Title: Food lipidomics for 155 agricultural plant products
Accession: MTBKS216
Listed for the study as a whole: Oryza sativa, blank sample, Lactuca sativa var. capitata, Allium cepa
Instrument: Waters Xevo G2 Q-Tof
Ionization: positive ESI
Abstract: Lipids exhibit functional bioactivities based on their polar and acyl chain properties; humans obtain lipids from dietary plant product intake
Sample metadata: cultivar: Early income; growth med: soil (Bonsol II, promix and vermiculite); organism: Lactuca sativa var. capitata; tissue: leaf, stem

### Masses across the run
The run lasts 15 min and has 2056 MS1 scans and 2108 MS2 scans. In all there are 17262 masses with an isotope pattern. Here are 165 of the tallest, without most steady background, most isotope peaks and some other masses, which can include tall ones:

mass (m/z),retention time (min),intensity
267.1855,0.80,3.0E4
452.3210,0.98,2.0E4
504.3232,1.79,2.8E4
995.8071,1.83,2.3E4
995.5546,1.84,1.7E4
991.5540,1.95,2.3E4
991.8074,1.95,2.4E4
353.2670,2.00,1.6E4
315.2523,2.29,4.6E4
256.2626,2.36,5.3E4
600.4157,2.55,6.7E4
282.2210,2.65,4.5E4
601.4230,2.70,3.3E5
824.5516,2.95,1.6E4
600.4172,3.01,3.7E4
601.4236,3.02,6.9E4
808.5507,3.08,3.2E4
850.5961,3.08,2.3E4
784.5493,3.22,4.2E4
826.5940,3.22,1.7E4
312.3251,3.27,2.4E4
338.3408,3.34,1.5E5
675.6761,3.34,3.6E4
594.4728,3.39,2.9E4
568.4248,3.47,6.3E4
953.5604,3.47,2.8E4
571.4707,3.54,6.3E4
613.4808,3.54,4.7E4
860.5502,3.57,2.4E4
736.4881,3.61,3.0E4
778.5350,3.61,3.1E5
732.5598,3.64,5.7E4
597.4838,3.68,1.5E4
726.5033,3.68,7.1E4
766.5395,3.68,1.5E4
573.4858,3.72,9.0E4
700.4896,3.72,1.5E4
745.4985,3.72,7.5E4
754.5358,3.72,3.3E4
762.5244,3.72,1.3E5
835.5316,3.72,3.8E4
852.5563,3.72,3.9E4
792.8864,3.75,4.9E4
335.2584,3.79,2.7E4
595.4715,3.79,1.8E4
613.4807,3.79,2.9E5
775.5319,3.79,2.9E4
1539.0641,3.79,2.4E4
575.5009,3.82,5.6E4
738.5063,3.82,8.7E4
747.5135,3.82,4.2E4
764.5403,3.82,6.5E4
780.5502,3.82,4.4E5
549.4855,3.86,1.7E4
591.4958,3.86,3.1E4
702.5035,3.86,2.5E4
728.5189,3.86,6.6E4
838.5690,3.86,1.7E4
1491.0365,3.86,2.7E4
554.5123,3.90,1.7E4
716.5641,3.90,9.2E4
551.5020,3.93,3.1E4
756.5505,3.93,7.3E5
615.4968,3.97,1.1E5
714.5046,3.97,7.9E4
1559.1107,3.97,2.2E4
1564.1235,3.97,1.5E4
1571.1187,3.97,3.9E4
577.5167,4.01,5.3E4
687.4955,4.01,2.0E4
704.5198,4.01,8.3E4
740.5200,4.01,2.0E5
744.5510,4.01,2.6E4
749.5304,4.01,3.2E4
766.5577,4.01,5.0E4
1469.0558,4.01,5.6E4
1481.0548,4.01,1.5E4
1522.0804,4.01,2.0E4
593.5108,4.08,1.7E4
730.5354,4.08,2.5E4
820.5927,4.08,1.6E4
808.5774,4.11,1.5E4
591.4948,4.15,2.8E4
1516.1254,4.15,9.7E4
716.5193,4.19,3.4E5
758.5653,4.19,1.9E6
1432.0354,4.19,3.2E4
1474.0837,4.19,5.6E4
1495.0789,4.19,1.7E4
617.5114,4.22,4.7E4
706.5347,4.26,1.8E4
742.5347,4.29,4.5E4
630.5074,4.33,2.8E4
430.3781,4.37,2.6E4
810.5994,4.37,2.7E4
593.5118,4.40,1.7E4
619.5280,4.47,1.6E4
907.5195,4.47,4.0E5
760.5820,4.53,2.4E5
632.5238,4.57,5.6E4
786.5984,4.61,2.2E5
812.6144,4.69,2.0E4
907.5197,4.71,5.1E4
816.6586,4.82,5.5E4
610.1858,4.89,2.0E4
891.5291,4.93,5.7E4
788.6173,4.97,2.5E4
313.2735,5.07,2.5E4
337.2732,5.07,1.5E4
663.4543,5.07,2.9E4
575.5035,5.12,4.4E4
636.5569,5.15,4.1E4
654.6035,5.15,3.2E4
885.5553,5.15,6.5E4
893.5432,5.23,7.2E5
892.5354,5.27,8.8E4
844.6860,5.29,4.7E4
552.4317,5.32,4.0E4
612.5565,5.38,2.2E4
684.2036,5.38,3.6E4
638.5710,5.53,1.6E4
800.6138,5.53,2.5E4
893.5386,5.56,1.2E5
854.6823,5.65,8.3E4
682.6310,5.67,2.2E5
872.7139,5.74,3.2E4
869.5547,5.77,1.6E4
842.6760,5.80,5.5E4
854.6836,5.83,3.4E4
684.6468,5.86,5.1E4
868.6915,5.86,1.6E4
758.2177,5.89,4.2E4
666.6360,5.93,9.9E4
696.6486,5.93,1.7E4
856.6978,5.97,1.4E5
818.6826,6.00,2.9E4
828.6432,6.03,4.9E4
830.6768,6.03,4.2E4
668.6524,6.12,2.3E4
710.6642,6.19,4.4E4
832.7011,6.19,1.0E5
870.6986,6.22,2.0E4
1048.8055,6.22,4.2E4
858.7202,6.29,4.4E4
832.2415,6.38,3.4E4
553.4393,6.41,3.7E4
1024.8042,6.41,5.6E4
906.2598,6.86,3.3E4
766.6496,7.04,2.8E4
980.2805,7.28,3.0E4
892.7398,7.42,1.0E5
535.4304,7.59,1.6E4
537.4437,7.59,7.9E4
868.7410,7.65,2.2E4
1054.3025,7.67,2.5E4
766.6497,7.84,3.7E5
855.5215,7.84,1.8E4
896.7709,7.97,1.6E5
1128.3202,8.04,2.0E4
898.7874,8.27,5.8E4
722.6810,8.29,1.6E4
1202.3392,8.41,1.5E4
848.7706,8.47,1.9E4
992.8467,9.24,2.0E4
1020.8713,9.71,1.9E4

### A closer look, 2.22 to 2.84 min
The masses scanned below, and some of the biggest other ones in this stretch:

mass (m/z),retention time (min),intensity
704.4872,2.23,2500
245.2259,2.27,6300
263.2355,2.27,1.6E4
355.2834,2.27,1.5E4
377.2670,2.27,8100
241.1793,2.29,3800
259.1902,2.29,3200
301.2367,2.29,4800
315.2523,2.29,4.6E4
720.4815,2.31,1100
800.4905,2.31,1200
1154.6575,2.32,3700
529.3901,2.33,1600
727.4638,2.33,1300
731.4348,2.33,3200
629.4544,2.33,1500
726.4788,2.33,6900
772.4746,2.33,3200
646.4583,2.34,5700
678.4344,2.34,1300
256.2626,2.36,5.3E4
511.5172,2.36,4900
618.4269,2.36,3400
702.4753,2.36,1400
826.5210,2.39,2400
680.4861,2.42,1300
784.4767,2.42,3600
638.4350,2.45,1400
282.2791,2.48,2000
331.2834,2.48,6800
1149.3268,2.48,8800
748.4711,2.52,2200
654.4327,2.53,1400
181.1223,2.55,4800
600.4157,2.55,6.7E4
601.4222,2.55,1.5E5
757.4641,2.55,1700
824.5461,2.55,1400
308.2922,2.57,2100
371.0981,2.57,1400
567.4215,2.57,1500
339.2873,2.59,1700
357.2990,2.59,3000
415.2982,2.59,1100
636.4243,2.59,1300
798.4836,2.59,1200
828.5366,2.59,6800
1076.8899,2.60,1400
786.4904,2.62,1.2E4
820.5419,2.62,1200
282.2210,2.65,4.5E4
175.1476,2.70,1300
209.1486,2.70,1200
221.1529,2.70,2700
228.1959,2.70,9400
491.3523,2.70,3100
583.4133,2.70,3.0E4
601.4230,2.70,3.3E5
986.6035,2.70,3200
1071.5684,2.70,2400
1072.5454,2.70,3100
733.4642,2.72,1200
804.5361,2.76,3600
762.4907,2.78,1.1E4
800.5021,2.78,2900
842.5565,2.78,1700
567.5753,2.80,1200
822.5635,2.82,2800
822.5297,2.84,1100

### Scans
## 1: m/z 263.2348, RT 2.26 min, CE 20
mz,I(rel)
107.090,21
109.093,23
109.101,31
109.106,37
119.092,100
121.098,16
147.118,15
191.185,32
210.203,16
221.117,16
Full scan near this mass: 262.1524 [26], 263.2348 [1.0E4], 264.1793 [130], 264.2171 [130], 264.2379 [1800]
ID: Tentative composition C18H31O+. Possibly formed in the source. Some main peaks are unassigned, so the spectrum may be mixed.

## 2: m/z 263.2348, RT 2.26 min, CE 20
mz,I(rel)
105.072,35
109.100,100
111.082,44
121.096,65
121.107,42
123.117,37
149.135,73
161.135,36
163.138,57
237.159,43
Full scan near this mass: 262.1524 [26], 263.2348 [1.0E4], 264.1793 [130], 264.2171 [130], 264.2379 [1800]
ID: Tentative composition C18H31O+. Possibly formed in the source. Some main peaks are unassigned, so the spectrum may be mixed.

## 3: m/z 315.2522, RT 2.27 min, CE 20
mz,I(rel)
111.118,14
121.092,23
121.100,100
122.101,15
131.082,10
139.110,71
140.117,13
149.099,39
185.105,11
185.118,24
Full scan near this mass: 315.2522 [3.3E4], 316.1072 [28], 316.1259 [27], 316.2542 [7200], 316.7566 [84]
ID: The ion is C18H35O4+. A better scan would help confirm this. Some main peaks are unassigned, so the spectrum may be mixed.

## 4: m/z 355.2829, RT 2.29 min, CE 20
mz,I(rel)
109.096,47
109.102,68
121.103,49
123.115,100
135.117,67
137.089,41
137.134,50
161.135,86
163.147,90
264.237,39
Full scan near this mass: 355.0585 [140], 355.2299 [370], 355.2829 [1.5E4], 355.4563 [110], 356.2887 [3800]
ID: Tentative composition C21H39O4+. A better scan would help confirm this. Some main peaks are unassigned, so the spectrum may be mixed.

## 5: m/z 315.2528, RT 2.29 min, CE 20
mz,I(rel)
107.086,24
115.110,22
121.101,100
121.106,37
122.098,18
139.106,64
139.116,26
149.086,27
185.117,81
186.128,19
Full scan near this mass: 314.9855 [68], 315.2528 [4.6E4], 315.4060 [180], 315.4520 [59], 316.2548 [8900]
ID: Tentatively Dibutyl sebacate, CCCCOC(=O)CCCCCCCCC(=O)OCCCC or a related isomer (C18H34O4, [M+H]+). Some main peaks are unassigned, so the spectrum may be mixed.

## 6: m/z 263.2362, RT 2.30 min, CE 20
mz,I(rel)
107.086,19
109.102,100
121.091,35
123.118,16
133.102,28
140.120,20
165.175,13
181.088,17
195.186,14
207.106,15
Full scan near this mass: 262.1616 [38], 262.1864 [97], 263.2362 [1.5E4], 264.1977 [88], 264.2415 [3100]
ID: Tentative composition C18H31O+.
Structure candidates for C18H30O [M+H]+, most likely first:
  0.11 CCCCC1=CCCC2(C)CCC3CC12OC3(C)C
  0.05 C=C1CCCC2C1(C)CCC(C)C2(C)CCC(C)=O
  0.84 none of these
Peak formulas, by exact mass:
  107.086 C8H11+
  109.102 C8H13+
  123.118 C9H15+
  133.102 C10H13+

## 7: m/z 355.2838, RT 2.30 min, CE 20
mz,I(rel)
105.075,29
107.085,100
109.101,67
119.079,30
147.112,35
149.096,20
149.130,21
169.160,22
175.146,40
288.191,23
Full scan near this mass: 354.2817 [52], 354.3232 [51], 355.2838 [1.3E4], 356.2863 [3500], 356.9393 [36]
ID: Tentative composition C21H39O4+. Some main peaks are unassigned, so the spectrum may be mixed.

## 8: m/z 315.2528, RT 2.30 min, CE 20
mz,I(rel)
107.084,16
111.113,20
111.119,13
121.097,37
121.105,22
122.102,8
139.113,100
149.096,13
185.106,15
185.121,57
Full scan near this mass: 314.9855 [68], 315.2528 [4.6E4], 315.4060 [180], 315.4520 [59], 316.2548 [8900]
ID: [M+H]+ of C18H34O4; best candidate, uncertain: Dibutyl sebacate, CCCCOC(=O)CCCCCCCCC(=O)OCCCC. Some main peaks are unassigned, so the spectrum may be mixed.

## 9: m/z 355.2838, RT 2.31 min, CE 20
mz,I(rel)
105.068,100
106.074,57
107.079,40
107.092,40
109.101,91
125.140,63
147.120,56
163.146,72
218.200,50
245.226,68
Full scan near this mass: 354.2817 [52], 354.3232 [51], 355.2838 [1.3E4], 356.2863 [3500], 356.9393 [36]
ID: Tentative composition C21H39O4+. A better scan would help confirm this. Some main peaks are unassigned, so the spectrum may be mixed.

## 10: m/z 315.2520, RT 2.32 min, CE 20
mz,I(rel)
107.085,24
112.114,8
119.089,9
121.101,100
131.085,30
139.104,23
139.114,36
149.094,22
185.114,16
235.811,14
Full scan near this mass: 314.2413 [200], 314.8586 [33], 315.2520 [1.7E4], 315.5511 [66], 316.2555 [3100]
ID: [M+H]+ of C18H34O4; best candidate, uncertain: Dibutyl sebacate, CCCCOC(=O)CCCCCCCCC(=O)OCCCC. A better scan would help confirm this.
Structure candidates for C18H34O4 [M+H]+, most likely first:
  0.51 Dibutyl sebacate, CCCCOC(=O)CCCCCCCCC(=O)OCCCC
  0.05 10-octoxy-10-oxodecanoic acid, CCCCCCCCOC(=O)CCCCCCCCC(=O)O
  0.04 bis(2-methylpropyl) decanedioate, CC(C)COC(=O)CCCCCCCCC(=O)OCC(C)C
  0.40 none of these
Peak formulas, by exact mass:
  107.085 C8H11+
  121.101 C9H13+
  131.085 C10H11+

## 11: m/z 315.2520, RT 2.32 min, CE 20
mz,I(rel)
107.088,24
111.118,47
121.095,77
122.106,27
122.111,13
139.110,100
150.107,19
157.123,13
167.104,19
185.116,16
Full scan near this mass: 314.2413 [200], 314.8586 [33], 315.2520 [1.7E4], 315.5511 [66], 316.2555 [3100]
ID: The ion is C18H35O4+. Some main peaks are unassigned, so the spectrum may be mixed.

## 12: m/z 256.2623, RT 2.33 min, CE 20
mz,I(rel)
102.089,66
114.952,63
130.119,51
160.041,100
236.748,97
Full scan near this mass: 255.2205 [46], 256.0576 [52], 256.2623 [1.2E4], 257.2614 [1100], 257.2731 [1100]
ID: Tentative composition C16H34NO+. A better scan would help confirm this. Some main peaks are unassigned, so the spectrum may be mixed.

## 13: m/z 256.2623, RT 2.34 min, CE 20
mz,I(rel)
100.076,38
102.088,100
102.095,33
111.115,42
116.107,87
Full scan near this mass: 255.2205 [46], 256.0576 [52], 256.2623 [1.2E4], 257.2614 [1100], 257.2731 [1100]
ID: Tentative composition C16H34NO+. A better scan would help confirm this.

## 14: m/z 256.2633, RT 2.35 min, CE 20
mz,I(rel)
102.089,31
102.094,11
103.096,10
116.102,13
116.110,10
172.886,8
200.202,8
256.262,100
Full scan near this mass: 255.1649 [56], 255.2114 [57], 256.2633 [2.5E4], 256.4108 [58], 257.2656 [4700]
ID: Tentative composition C16H34NO+. A better scan would help confirm this.

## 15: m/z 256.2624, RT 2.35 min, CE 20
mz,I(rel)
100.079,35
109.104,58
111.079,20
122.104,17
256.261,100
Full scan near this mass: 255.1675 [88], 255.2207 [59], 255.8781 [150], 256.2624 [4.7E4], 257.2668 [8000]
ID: Tentative composition C16H34NO+.

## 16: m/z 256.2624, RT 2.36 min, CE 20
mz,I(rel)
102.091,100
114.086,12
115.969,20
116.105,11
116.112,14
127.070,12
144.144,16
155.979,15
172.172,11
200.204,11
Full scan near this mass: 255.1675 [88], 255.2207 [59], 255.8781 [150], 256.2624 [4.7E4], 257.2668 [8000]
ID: Formula candidates: C16H34NO+, score 0.09.

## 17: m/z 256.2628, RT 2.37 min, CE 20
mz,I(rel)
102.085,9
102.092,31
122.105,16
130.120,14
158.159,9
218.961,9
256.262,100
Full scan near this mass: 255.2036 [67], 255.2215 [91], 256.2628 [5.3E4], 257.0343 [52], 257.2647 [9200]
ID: Tentative composition C16H34NO+.

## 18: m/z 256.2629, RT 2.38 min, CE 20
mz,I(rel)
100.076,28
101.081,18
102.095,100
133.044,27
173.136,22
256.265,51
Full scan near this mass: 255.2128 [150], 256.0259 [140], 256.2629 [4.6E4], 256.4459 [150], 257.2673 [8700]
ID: Tentative composition C16H34NO+. A better scan would help confirm this. Some main peaks are unassigned, so the spectrum may be mixed.

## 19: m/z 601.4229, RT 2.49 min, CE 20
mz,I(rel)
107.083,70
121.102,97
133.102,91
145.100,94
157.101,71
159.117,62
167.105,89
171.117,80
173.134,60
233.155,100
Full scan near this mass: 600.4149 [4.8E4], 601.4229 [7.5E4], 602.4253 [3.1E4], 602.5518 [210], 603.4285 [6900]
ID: The ion is C40H57O4+.
Peak formulas, by exact mass:
  121.102 C9H13+
  133.102 C10H13+
  145.100 C11H13+
  157.101 C12H13+
  159.117 C12H15+
  167.105 C10H15O2+
  171.117 C13H15+
  173.134 C13H17+
  233.155 C15H21O2+

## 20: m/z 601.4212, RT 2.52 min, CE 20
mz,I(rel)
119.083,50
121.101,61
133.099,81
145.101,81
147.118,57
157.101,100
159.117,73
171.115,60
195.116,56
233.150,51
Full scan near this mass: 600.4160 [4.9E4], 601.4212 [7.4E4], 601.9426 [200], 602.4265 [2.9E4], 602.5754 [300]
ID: Tentative composition C40H57O4+.
Peak formulas, by exact mass:
  121.101 C9H13+
  133.099 C10H13+
  145.101 C11H13+
  147.118 C11H15+
  157.101 C12H13+
  159.117 C12H15+
  195.116 C15H15+

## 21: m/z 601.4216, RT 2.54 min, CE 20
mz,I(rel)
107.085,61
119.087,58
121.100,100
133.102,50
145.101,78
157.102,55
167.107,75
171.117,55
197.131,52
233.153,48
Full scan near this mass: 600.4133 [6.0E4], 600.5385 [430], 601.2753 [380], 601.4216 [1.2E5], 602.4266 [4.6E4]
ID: The ion is C40H57O4+. Likely class: Prenol lipids.
Peak formulas, by exact mass:
  107.085 C8H11+
  119.087 C9H11+
  121.100 C9H13+
  133.102 C10H13+
  145.101 C11H13+
  157.102 C12H13+
  167.107 C10H15O2+
  171.117 C13H15+
  197.131 C15H17+
  233.153 C15H21O2+

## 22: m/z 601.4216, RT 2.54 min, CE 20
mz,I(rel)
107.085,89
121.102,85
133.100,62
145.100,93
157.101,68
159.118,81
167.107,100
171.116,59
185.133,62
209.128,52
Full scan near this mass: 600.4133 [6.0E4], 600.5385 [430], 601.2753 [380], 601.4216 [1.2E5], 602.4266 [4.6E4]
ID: The ion is C40H57O4+.
Peak formulas, by exact mass:
  107.085 C8H11+
  121.102 C9H13+
  133.100 C10H13+
  145.100 C11H13+
  157.101 C12H13+
  159.118 C12H15+
  167.107 C10H15O2+
  171.116 C13H15+
  185.133 C14H17+

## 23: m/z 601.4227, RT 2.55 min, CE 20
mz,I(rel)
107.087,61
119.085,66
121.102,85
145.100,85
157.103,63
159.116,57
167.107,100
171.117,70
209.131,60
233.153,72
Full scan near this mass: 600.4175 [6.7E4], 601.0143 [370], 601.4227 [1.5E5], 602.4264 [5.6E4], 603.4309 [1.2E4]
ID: The ion is C40H57O4+.
Peak formulas, by exact mass:
  107.087 C8H11+
  119.085 C9H11+
  121.102 C9H13+
  145.100 C11H13+
  157.103 C12H13+
  159.116 C12H15+
  167.107 C10H15O2+
  171.117 C13H15+
  209.131 C16H17+
  233.153 C15H21O2+

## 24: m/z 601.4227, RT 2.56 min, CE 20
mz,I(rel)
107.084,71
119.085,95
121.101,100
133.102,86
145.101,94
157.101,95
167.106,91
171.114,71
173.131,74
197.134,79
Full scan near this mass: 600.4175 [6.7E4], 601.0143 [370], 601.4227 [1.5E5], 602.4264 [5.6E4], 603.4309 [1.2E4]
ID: The ion is C40H57O4+. Likely class: Prenol lipids.
Peak formulas, by exact mass:
  107.084 C8H11+
  119.085 C9H11+
  121.101 C9H13+
  133.102 C10H13+
  145.101 C11H13+
  157.101 C12H13+
  167.106 C10H15O2+
  173.131 C13H17+
  197.134 C15H17+

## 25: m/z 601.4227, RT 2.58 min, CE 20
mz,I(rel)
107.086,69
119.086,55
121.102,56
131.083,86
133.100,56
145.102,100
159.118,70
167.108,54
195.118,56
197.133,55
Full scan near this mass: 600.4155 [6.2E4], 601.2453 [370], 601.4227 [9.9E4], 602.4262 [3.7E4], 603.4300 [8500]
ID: The ion is C40H57O4+.
Structure candidates for C40H56O4 [M+H]+, most likely first:
  0.09 9'-cis-neoxanthin, CC(C=C=C1C(C)(C)CC(O)CC1(C)O)=CC=CC(C)=CC=CC=C(C)C=CC=C(C)C=CC12OC1(C)CC(O)CC2(C)C
  0.07 Nostoxanthin, CC(C=CC=C(C)C=CC1=C(C)CC(O)C(O)C1(C)C)=CC=CC=C(C)C=CC=C(C)C=CC1=C(C)CC(O)C(O)C1(C)C
  0.84 none of these
Peak formulas, by exact mass:
  107.086 C8H11+
  119.086 C9H11+
  121.102 C9H13+
  133.100 C10H13+
  145.102 C11H13+
  159.118 C12H15+
  167.108 C10H15O2+
  195.118 C15H15+
  197.133 C15H17+

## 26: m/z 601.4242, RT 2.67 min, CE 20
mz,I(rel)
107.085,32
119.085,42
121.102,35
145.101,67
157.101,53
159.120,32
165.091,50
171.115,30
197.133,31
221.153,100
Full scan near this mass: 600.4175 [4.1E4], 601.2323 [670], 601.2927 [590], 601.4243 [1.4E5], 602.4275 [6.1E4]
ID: The ion is C40H57O4+. Likely class: Prenol lipids.
Peak formulas, by exact mass:
  107.085 C8H11+
  119.085 C9H11+
  121.102 C9H13+
  145.101 C11H13+
  157.101 C12H13+
  165.091 C10H13O2+
  197.133 C15H17+
  221.153 C14H21O2+

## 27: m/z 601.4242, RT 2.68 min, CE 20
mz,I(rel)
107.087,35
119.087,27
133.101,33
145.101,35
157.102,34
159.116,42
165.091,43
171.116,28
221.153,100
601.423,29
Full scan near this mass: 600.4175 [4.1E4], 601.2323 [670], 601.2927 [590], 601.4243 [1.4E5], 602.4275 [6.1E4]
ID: The ion is C40H57O4+.
Peak formulas, by exact mass:
  107.087 C8H11+
  119.087 C9H11+
  133.101 C10H13+
  145.101 C11H13+
  157.102 C12H13+
  159.116 C12H15+
  165.091 C10H13O2+
  171.116 C13H15+
  221.153 C14H21O2+
  601.423 C40H57O4+ precursor

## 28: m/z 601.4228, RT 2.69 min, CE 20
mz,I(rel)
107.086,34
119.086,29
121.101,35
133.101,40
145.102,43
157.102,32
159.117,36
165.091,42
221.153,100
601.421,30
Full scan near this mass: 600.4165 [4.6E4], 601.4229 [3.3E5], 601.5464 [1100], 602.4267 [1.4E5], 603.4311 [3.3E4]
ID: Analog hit: Antheraxanthin | CC(C=CC=C(C)C=CC1=C(C)CC(O)CC1(C)C)=CC=CC=C(C)C=CC=C(C)C=CC12OC1(C)CC(O)CC2(C)C | [M+H]+ | delta +15.9949 | +O. Ion C40H57O4+, neutral C40H56O4. The scaffold is a hypothesis.
Peak formulas, by exact mass:
  107.086 C8H11+
  119.086 C9H11+
  121.101 C9H13+
  133.101 C10H13+
  145.102 C11H13+
  157.102 C12H13+
  159.117 C12H15+
  165.091 C10H13O2+
  221.153 C14H21O2+
  601.421 C40H57O4+ precursor

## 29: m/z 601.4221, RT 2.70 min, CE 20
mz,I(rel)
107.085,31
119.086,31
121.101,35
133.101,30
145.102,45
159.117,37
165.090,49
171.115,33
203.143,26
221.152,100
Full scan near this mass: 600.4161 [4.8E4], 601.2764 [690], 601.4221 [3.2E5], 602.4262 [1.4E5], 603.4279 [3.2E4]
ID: The ion is C40H57O4+.
Peak formulas, by exact mass:
  107.085 C8H11+
  119.086 C9H11+
  121.101 C9H13+
  133.101 C10H13+
  145.102 C11H13+
  159.117 C12H15+
  165.090 C10H13O2+
  171.115 C13H15+
  203.143 C14H19O+
  221.152 C14H21O2+

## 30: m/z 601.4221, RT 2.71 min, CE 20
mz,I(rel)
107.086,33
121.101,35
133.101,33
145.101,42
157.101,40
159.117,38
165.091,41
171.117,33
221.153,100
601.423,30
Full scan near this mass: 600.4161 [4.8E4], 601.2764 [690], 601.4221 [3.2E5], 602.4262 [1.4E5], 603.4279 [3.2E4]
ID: The ion is C40H57O4+.
Peak formulas, by exact mass:
  107.086 C8H11+
  121.101 C9H13+
  133.101 C10H13+
  145.101 C11H13+
  157.101 C12H13+
  159.117 C12H15+
  165.091 C10H13O2+
  171.117 C13H15+
  221.153 C14H21O2+
  601.423 C40H57O4+ precursor

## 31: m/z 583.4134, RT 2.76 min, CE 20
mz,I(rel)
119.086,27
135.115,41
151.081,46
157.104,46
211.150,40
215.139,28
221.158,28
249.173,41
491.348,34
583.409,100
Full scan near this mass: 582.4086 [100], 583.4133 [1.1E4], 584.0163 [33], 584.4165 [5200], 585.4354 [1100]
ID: The ion is C40H55O3+. Another ion of the same compound would help confirm this. Some main peaks are unassigned, so the spectrum may be mixed.

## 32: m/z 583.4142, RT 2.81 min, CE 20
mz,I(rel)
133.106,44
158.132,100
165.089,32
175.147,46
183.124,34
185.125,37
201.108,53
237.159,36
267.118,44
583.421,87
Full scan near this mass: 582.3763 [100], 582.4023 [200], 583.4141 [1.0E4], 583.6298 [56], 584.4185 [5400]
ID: Tentative composition C40H55O3+. A better scan would help confirm this. Some main peaks are unassigned, so the spectrum may be mixed.

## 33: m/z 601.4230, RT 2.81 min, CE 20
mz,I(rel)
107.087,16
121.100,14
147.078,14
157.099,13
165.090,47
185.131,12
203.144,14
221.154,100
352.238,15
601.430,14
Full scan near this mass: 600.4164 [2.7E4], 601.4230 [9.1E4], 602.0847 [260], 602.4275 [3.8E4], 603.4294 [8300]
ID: Tentative composition C40H57O4+.
Peak formulas, by exact mass:
  107.087 C8H11+
  121.100 C9H13+
  165.090 C10H13O2+
  185.131 C14H17+
  203.144 C14H19O+
  221.154 C14H21O2+
  601.430 C40H57O4+ precursor

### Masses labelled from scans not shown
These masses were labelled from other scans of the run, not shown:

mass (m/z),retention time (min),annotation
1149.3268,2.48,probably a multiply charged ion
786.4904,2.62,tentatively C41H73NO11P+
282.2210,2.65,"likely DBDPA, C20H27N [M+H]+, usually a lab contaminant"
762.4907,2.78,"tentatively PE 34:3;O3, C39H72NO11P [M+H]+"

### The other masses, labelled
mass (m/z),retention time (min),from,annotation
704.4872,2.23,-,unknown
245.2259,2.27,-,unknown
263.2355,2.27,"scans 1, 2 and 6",tentatively C18H31O+ (the spectrum may be mixed)
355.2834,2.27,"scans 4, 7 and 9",tentatively C21H39O4+ (the spectrum may be mixed)
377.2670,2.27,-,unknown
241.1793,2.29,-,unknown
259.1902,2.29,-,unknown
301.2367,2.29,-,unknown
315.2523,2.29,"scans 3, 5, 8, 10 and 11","tentatively Dibutyl sebacate or an isomer, C18H34O4 [M+H]+ (the spectrum may be mixed), usually a lab contaminant"
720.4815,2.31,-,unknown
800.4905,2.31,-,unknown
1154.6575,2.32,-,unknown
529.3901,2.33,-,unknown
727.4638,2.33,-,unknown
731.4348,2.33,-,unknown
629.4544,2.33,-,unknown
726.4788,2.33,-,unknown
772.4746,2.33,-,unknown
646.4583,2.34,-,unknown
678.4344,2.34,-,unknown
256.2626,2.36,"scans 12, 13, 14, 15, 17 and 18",tentatively C16H34NO+ (the spectrum may be mixed)
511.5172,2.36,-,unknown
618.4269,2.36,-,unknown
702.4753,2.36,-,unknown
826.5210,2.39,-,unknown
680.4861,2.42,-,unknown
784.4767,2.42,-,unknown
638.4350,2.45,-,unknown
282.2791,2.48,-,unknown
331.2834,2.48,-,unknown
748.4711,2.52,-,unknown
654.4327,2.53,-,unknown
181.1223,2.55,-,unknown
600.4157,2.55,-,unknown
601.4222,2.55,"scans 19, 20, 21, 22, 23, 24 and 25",C40H57O4+
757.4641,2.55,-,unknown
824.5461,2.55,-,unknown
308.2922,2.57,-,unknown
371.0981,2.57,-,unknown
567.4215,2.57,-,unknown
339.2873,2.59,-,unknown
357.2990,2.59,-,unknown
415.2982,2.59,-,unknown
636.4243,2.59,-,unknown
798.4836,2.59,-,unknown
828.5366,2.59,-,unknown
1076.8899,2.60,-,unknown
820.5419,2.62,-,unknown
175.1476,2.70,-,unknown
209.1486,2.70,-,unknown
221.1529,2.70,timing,probably an in-source fragment of the molecule that gives 601.4230 (C40H56O4)
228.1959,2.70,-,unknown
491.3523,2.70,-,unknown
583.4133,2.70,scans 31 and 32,probably C40H55O3+ (the spectrum may be mixed)
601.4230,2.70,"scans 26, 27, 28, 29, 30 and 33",probably C40H56O4 [M+H]+
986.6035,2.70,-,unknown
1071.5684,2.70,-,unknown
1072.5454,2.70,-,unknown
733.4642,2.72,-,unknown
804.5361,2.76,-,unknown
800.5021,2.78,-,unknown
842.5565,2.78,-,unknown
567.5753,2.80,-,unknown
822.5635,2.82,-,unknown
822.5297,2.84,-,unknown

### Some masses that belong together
- At 2.70 min, 2 masses probably come from one molecule, C40H56O4: 601.4230 [M+H]+ and 221.1529 fragment.